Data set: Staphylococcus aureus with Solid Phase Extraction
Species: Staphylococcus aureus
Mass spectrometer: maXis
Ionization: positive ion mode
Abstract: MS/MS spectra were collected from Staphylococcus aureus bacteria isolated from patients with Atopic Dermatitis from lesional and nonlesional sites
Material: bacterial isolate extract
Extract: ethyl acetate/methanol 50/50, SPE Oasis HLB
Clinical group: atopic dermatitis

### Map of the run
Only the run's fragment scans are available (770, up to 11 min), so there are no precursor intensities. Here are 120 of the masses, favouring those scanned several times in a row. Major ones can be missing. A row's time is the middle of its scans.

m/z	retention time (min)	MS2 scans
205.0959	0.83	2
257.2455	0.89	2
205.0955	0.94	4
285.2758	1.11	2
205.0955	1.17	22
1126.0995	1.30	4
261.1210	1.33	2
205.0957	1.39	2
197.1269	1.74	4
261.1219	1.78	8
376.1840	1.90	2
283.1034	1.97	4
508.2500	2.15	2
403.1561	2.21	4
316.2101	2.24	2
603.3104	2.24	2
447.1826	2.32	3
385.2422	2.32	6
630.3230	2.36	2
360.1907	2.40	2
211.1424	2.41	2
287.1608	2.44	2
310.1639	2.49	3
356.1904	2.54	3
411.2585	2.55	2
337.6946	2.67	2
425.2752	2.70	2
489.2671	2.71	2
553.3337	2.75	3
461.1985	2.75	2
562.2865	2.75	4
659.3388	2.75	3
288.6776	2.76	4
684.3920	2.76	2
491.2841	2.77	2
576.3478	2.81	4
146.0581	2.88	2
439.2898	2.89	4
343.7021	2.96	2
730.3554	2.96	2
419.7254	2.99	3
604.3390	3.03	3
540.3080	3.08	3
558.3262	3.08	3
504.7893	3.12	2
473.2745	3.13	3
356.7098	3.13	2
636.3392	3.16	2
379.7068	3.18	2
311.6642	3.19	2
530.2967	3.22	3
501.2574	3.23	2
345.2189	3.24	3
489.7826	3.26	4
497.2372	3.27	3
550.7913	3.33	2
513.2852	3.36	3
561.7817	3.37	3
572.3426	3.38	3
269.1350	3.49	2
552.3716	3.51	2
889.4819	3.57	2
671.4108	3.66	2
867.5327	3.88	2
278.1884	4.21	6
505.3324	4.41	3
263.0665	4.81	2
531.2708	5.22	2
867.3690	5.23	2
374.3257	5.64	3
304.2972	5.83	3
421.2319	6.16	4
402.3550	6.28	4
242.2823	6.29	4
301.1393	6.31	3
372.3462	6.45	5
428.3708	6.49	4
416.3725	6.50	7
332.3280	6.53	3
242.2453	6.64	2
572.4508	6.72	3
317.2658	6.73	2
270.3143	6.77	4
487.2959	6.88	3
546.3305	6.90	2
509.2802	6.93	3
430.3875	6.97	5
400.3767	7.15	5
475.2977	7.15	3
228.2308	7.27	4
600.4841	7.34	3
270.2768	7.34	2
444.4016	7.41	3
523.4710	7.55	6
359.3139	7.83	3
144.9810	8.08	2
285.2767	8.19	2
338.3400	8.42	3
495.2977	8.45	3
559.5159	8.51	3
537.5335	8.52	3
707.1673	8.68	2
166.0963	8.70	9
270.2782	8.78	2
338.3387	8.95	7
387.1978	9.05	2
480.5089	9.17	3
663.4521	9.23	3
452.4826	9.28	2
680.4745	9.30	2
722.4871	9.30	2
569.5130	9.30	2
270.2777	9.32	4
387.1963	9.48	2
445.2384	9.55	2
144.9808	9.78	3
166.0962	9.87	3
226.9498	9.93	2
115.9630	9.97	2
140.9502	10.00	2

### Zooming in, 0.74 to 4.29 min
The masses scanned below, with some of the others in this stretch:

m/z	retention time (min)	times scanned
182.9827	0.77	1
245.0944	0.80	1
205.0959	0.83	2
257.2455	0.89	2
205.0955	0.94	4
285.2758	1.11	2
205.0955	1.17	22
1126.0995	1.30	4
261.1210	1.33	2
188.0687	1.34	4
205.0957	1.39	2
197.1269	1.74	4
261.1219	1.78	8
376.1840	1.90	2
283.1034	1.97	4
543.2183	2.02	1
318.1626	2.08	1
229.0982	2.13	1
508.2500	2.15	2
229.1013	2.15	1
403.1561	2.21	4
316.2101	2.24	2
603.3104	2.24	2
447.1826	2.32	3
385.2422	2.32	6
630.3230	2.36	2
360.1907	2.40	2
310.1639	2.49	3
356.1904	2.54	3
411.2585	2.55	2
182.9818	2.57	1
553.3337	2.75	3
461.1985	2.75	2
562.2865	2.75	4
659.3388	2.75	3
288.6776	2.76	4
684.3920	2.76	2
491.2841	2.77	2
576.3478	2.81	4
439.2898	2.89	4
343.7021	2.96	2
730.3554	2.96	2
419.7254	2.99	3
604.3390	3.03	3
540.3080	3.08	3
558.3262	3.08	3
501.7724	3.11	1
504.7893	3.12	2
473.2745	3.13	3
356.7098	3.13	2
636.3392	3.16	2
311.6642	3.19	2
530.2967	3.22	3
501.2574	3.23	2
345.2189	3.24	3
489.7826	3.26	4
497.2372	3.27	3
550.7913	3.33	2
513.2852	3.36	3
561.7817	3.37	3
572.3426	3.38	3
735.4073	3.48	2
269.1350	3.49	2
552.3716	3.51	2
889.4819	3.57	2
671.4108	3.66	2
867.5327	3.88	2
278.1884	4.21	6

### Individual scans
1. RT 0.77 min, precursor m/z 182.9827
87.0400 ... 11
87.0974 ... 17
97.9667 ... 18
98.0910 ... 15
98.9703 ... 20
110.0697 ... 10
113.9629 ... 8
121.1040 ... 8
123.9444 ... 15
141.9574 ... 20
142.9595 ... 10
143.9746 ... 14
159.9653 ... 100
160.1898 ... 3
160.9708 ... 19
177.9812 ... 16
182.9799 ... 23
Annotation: Likely inorganic or metal-containing ion. This scan alone may not settle the call. Confidence 0.71.

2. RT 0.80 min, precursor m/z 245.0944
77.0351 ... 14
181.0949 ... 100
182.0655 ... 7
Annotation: C10H17N2O3S+; most likely C10H16N2O3S as [M+H]+. No structure assigned. This scan alone may not settle the call. Confidence 0.79.
Peak assignments: 181.0949 C9H13N2O2+

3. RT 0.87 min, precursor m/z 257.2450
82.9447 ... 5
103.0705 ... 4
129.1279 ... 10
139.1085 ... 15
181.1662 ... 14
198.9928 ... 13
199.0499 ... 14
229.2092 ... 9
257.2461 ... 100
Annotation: Best ion formula, uncertain: C16H33O2+. This scan alone may not settle the call.

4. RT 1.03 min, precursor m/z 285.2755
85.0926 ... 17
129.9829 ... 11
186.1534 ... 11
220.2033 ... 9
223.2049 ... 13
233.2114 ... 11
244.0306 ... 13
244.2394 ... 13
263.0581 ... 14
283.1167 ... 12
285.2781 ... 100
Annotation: Best ion formula, uncertain: C18H37O2+. This scan alone may not settle the call.

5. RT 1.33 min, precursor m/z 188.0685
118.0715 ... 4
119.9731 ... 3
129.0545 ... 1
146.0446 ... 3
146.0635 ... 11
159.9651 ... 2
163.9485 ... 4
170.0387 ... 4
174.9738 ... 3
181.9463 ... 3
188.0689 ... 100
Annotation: Composition C11H10NO2+; not identified further. This scan alone may not settle the call.

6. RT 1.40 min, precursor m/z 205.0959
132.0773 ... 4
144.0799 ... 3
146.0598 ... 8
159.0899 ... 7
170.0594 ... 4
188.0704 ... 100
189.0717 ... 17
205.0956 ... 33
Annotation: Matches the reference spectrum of Tryptophan. Formula C11H12N2O2, ion [M+H]+, structure NC(Cc1c[nH]c2ccccc12)C(=O)O. The spectrum does not separate it from O=C(O)CNCc1c[nH]c2ccccc12.
Peak assignments: 205.0956 C11H13N2O2+ precursor; 188.0704 C11H10NO2+; 170.0594 C11H8NO+; 159.0899 C10H11N2+; 146.0598 C9H8NO+; 144.0799 C10H10N+

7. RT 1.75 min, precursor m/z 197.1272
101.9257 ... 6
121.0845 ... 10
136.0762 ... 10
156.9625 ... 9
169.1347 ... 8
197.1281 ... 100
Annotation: Best ion formula, uncertain: C10H17N2O2+. This scan alone may not settle the call.

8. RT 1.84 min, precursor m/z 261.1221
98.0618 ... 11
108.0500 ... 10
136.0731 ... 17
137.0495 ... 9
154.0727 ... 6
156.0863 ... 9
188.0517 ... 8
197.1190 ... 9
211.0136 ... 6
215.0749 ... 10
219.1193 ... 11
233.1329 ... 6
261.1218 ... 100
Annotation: Best ion formula, uncertain: C14H17N2O3+. This scan alone may not settle the call.

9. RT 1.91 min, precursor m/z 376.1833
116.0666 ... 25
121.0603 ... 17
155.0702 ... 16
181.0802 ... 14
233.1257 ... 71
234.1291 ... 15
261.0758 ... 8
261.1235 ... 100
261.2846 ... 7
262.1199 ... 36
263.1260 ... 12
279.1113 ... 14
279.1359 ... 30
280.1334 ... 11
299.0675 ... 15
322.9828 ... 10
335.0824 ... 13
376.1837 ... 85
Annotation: [M+H]+ of C19H25N3O5; a weak lead is Pro-Tyr-Pro, O=C(NC(Cc1ccc(O)cc1)C(=O)N1CCCC1C(=O)O)C1CCCN1 or something close to it. This scan alone may not settle the call. Confidence 0.68.
Peak assignments: 376.1837 C19H26N3O5+ precursor; 280.1334 C18H18NO2+; 279.1113 C17H15N2O2+; 261.1235 C14H17N2O3+; 261.0758 C14H13O5+; 233.1257 C13H17N2O2+; 181.0802 C5H13N2O5+; 155.0702 C8H11O3+; 121.0603 C3H9N2O3+

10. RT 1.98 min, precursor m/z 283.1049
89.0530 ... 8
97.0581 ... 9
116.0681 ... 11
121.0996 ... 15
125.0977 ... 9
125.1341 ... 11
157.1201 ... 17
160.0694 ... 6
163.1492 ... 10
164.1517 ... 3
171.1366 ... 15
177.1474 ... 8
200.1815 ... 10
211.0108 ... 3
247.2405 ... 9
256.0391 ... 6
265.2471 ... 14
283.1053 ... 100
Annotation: Composition C14H16N2NaO3+; not identified further. This ion alone may not settle the call.

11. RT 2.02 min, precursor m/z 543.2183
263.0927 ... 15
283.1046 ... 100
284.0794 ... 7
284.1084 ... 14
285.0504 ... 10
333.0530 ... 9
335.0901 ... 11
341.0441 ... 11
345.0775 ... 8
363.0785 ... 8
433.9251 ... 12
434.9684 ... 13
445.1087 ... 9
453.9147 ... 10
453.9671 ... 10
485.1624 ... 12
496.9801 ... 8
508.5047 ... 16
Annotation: Composition C28H32N4NaO6+; not identified further. This scan alone may not settle the call. Confidence 0.96.
Peak assignments: 485.1624 C26H26N2NaO6+; 445.1087 C21H18N4NaO6+; 363.0785 C19H16NaO6+

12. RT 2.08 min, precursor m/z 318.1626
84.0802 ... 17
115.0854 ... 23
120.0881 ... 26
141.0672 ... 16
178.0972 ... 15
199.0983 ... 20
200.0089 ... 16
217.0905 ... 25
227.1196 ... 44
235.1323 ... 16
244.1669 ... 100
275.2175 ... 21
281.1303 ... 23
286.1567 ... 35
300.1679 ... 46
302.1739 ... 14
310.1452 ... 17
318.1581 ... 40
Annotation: Mass differences fit C8H13NO5 to 115.0854. By mass alone: 115.0854 C5H11N2O+, 84.0802 C5H10N+. Often a marker: 84.0802 (lysine or pipecolate immonium); isomers are possible. No confident formula. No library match.

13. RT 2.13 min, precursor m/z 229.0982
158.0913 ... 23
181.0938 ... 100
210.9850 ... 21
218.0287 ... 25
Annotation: Composition C10H17N2O2S+; not identified further. This scan alone may not settle the call. Much of the strong signal is not assigned to this ion.

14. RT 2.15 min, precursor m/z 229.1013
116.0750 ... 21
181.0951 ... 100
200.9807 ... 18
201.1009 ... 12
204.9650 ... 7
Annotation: C10H17N2O2S+; most likely C10H16N2O2S as [M+H]+. No structure assigned. Confidence 0.91. Likely class: Carboxylic acids and derivatives. This scan alone may not settle the call.
Peak assignments: 181.0951 C9H13N2O2+
Structure candidates for C10H16N2O2S [M+H]+, most likely first: cyclo(methionylpropyl), CSCCC1NC(=O)C2CCCN2C1=O 0.42; other 0.58

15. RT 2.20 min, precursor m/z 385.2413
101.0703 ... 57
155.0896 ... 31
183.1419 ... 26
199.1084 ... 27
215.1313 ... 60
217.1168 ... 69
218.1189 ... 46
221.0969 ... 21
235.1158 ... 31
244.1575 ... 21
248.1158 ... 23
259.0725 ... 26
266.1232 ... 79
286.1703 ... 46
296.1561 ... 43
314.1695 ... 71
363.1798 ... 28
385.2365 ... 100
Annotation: By mass alone: 101.0703 C4H9N2O+. No confident formula. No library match.

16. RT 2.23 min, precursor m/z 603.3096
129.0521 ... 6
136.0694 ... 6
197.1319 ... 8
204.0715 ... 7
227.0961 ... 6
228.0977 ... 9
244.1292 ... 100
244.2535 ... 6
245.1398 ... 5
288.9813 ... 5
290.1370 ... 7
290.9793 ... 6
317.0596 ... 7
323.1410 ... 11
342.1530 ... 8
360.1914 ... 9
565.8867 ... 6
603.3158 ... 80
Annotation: Best ion formula, uncertain: C29H43N6O8+. Confidence 0.56.
Peak assignments: 603.3158 C29H43N6O8+ precursor; 244.1292 C10H18N3O4+; 228.0977 C9H14N3O4+; 227.0961 C5H15N4O6+; 204.0715 C5H10N5O4+; 197.1319 C15H17+
Structure candidates for C29H42N6O8 [M+H]+, most likely first: CC(C)C(N)C(=O)N1CCCC1C(=O)NC(Cc1ccc(O)cc1)C(=O)N1CCCC1C(=O)NC(CCC(N)=O)C(=O)O 0.32; other 0.68

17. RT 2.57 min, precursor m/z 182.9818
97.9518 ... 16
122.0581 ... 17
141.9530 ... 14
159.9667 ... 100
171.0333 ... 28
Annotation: Likely inorganic or metal-containing ion. This scan alone may not settle the call. Confidence 0.76.

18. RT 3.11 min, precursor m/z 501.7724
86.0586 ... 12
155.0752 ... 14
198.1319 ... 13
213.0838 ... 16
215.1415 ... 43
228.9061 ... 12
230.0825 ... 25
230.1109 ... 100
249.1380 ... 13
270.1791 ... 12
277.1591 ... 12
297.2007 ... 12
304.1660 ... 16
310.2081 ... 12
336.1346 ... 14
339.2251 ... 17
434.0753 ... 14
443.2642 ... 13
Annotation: By mass alone: 86.0586 C4H8NO+. No confident formula. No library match.

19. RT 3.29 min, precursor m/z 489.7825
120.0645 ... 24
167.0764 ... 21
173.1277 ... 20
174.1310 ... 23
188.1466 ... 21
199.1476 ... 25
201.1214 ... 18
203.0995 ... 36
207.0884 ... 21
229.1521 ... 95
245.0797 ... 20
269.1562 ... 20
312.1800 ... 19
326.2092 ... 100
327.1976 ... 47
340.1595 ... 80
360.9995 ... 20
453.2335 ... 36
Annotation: By mass alone: 120.0645 C4H10NO3+. No confident formula. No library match.

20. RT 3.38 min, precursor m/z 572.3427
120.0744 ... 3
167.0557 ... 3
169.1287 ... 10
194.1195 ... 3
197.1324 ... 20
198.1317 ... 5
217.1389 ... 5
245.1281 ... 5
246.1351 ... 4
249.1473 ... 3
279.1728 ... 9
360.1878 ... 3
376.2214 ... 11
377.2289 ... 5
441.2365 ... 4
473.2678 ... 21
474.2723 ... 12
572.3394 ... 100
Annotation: [M+H]+ of C30H45N5O6; a weak lead is CC(C)CC(NC(=O)C(Cc1ccccc1)NC(=O)C1CCCN1C(=O)C1CCCN1C(=O)C(N)C(C)C)C(=O)O or something close to it. Confidence 0.52. Likely class: Polypeptides. This scan alone may not settle the call.
Peak assignments: 572.3394 C30H46N5O6+ precursor; 473.2678 C26H37N2O6+; 441.2365 C25H33N2O5+; 279.1728 C20H23O+; 249.1473 C15H21O3+; 245.1281 C14H17N2O2+; 197.1324 C15H17+
Structure candidates for C30H45N5O6 [M+H]+, most likely first: CC(C)CC(NC(=O)C(Cc1ccccc1)NC(=O)C1CCCN1C(=O)C1CCCN1C(=O)C(N)C(C)C)C(=O)O 0.27; CCC(C)C(NC(=O)C(Cc1ccccc1)NC(=O)C1CCCN1C(=O)C1CCCN1C(=O)C(N)C(C)C)C(=O)O (in silico) 0.03; other 0.70

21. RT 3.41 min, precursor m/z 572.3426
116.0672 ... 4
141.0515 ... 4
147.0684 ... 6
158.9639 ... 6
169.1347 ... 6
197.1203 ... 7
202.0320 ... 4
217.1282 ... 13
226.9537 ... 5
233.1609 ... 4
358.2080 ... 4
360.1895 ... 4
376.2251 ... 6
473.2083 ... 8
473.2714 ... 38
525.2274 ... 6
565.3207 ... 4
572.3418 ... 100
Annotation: [M+H]+ of C30H45N5O6; a weak lead is CC(C)CC(NC(=O)C(Cc1ccccc1)NC(=O)C1CCCN1C(=O)C1CCCN1C(=O)C(N)C(C)C)C(=O)O or something close to it. Confidence 0.52. Likely class: Polypeptides. This scan alone may not settle the call.
Peak assignments: 572.3418 C30H46N5O6+ precursor; 473.2714 C25H37N4O5+; 233.1609 C9H21N4O3+; 217.1282 C8H17N4O3+; 169.1347 C9H17N2O+; 141.0515 C2H9N2O5+
Structure candidates for C30H45N5O6 [M+H]+, most likely first: CC(C)CC(NC(=O)C(Cc1ccccc1)NC(=O)C1CCCN1C(=O)C1CCCN1C(=O)C(N)C(C)C)C(=O)O 0.27; CCC(C)C(NC(=O)C(Cc1ccccc1)NC(=O)C1CCCN1C(=O)C1CCCN1C(=O)C(N)C(C)C)C(=O)O (in silico) 0.03; other 0.70

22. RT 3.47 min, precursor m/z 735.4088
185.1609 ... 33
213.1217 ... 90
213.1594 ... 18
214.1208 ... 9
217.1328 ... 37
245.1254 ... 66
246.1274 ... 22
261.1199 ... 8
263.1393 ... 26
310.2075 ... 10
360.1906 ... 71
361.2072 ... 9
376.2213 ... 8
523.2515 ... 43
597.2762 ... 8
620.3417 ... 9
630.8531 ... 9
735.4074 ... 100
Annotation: [M+H]+ of C39H54N6O8; a weak lead is CC(C)CC(N)C(=O)NC(C(=O)NC(Cc1ccc(O)cc1)C(=O)N1CCCC1C(=O)NC(Cc1ccccc1)C(=O)N1CCCC1C(=O)O)C(C)C or something close to it. Confidence 0.51. Likely class: Polypeptides.
Peak assignments: 735.4074 C39H55N6O8+ precursor; 620.3417 C34H46N5O6+; 310.2075 C11H28N5O5+; 217.1328 C13H17N2O+; 214.1208 C14H16NO+; 213.1594 C11H21N2O2+; 213.1217 C10H17N2O3+
Structure candidates for C39H54N6O8 [M+H]+, most likely first: CC(C)CC(N)C(=O)NC(C(=O)NC(Cc1ccc(O)cc1)C(=O)N1CCCC1C(=O)NC(Cc1ccccc1)C(=O)N1CCCC1C(=O)O)C(C)C 0.38; CCC(C)C(NC(=O)C(N)C(C)C)C(=O)NC(Cc1ccc(O)cc1)C(=O)N1CCCC1C(=O)NC(Cc1ccccc1)C(=O)N1CCCC1C(=O)O (in silico) 0.03; other 0.59

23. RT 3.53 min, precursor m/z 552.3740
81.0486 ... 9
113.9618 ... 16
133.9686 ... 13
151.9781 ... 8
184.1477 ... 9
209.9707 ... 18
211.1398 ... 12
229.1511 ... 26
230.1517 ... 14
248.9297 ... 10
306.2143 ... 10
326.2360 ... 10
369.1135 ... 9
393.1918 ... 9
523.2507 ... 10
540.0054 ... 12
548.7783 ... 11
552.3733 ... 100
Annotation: Best ion formula, uncertain: C28H50N5O6+. This scan alone may not settle the call.

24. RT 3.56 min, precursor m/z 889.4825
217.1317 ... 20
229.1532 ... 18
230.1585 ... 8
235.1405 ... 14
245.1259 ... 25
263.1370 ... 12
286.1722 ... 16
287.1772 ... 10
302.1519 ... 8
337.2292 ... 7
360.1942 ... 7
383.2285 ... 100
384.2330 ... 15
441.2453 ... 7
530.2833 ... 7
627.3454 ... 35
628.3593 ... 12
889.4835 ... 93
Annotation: Best ion formula, uncertain: C46H65N8O10+. Confidence 0.53. Likely class: Carboxylic acids and derivatives.
Peak assignments: 889.4835 C46H65N8O10+ precursor; 217.1317 C13H17N2O+
Structure candidates for C46H64N8O10 [M+H]+, most likely first: CCC(C)C(NC(=O)C1CCCN1C(=O)CNC(=O)C1CCCN1C(=O)C(Cc1ccccc1)NC(=O)C1CCCN1C(=O)C(Cc1ccc(O)cc1)NC(=O)C(N)C(C)C)C(=O)O 0.14; other 0.86

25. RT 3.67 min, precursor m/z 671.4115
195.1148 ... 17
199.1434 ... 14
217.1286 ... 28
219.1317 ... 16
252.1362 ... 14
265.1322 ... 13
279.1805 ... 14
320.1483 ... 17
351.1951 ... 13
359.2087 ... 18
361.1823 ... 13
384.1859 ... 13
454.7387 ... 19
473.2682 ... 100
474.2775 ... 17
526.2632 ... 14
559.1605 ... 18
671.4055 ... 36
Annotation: C35H55N6O7+; most likely C35H54N6O7 as [M+H]+. No structure assigned. Confidence 0.88. Likely class: Polypeptides. This scan alone may not settle the call.
Peak assignments: 671.4055 C35H55N6O7+ precursor; 526.2632 C27H36N5O6+; 265.1322 C17H17N2O+; 252.1362 C17H18NO+; 217.1286 C8H17N4O3+; 199.1434 C10H19N2O2+; 195.1148 C15H15+
Structure candidates for C35H54N6O7 [M+H]+, most likely first: CC(C)CC(NC(=O)C(Cc1ccccc1)NC(=O)C1CCCN1C(=O)C1CCCN1C(=O)C(NC(=O)C(N)C(C)C)C(C)C)C(=O)O 0.46; CCC(C)C(NC(=O)C(Cc1ccccc1)NC(=O)C1CCCN1C(=O)C1CCCN1C(=O)C(NC(=O)C(N)C(C)C)C(C)C)C(=O)O (in silico) 0.04; other 0.50

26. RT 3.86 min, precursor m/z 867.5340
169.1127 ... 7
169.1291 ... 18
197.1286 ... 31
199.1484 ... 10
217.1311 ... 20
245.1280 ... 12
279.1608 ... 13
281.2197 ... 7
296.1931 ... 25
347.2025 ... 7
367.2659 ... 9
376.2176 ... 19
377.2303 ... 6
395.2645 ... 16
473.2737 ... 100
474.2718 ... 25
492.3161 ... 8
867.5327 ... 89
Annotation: C45H71N8O9+; most likely C45H70N8O9 as [M+H]+. No structure assigned. This scan alone may not settle the call. Confidence 0.75.
Peak assignments: 867.5327 C45H71N8O9+ precursor; 199.1484 C15H19+; 197.1286 C10H17N2O2+

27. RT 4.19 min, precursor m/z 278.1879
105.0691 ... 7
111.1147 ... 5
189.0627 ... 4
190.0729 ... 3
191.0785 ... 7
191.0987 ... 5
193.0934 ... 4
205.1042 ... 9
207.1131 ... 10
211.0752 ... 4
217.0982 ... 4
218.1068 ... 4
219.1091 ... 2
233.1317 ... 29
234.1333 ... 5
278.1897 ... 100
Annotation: Composition C20H24N+; not identified further. This scan alone may not settle the call.

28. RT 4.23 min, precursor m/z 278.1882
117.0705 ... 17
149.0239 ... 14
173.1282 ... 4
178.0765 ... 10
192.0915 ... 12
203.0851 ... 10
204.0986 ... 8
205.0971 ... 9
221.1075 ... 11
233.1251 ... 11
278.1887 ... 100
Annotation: Composition C20H24N+; not identified further. This scan alone may not settle the call.

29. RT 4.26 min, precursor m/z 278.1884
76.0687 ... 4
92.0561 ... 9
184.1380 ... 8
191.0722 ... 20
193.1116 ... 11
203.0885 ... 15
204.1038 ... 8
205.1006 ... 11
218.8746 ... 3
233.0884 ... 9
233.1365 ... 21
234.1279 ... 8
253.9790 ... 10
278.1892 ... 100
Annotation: Composition C20H24N+; not identified further. This scan alone may not settle the call.

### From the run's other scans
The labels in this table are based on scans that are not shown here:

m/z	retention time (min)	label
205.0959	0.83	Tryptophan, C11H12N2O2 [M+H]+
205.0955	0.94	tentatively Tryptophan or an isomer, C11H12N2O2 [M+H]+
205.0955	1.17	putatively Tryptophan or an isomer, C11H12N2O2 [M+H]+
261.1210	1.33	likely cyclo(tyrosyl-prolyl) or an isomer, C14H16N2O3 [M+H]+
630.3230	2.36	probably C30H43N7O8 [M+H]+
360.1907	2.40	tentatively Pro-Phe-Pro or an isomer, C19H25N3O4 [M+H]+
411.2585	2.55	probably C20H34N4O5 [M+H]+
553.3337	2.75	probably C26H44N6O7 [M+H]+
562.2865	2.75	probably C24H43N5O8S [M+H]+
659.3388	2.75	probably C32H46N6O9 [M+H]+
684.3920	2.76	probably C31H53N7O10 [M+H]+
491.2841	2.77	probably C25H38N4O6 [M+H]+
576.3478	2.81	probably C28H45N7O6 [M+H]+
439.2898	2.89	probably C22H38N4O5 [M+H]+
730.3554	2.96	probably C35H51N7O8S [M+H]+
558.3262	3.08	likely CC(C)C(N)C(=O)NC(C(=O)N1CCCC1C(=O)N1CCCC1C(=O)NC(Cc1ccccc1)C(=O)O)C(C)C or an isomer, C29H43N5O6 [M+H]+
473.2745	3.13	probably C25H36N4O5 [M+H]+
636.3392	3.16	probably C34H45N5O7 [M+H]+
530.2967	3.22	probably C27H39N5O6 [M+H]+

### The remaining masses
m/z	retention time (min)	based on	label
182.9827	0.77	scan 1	probably an inorganic or metal-containing ion
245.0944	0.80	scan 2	probably C10H16N2O3S [M+H]+
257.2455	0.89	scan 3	tentatively C16H33O2+
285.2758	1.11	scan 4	tentatively C18H37O2+
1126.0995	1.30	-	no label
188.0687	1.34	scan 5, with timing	probably [M+H-NH3]+ of the molecule that gives 205.0957 (putatively Tryptophan or an isomer)
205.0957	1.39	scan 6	putatively Tryptophan or an isomer, C11H12N2O2 [M+H]+
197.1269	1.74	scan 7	tentatively C10H17N2O2+
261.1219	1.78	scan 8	tentatively C14H17N2O3+
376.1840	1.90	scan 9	tentatively Pro-Tyr-Pro or an isomer, C19H25N3O5 [M+H]+
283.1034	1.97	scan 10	probably C14H16N2NaO3+
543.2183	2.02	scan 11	probably C28H32N4NaO6+
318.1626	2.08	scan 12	no label
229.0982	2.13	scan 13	probably C10H17N2O2S+ (the spectrum may be mixed)
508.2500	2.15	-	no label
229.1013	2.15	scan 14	probably C10H16N2O2S [M+H]+
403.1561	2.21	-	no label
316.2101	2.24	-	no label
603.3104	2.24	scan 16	tentatively C29H43N6O8+
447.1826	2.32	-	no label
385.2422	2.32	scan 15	no label
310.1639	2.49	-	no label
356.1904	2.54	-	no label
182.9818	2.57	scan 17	probably an inorganic or metal-containing ion
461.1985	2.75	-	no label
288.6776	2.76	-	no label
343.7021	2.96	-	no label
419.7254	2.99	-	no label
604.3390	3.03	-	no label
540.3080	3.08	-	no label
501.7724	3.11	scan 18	no label
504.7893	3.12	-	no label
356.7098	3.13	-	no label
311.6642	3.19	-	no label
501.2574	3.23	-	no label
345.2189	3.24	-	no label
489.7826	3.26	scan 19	no label
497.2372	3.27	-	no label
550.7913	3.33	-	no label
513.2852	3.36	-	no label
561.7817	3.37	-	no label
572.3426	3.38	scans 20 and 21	tentatively CC(C)CC(NC(=O)C(Cc1ccccc1)NC(=O)C1CCCN1C(=O)C1CCCN1C(=O)C(N)C(C)C)C(=O)O or an isomer, C30H45N5O6 [M+H]+
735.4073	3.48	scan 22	tentatively CC(C)CC(N)C(=O)NC(C(=O)NC(Cc1ccc(O)cc1)C(=O)N1CCCC1C(=O)NC(Cc1ccccc1)C(=O)N1CCCC1C(=O)O)C(C)C or an isomer, C39H54N6O8 [M+H]+
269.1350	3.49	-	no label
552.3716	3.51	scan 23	tentatively C28H50N5O6+
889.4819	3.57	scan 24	tentatively C46H65N8O10+
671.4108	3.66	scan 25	probably C35H54N6O7 [M+H]+
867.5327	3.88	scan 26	probably C45H70N8O9 [M+H]+
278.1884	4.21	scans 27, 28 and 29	probably C20H24N+

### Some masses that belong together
- At 1.39 min, 2 masses probably come from one molecule, putatively Tryptophan or an isomer (C11H12N2O2): 205.0957 [M+H]+ and 188.0687 [M+H-NH3]+.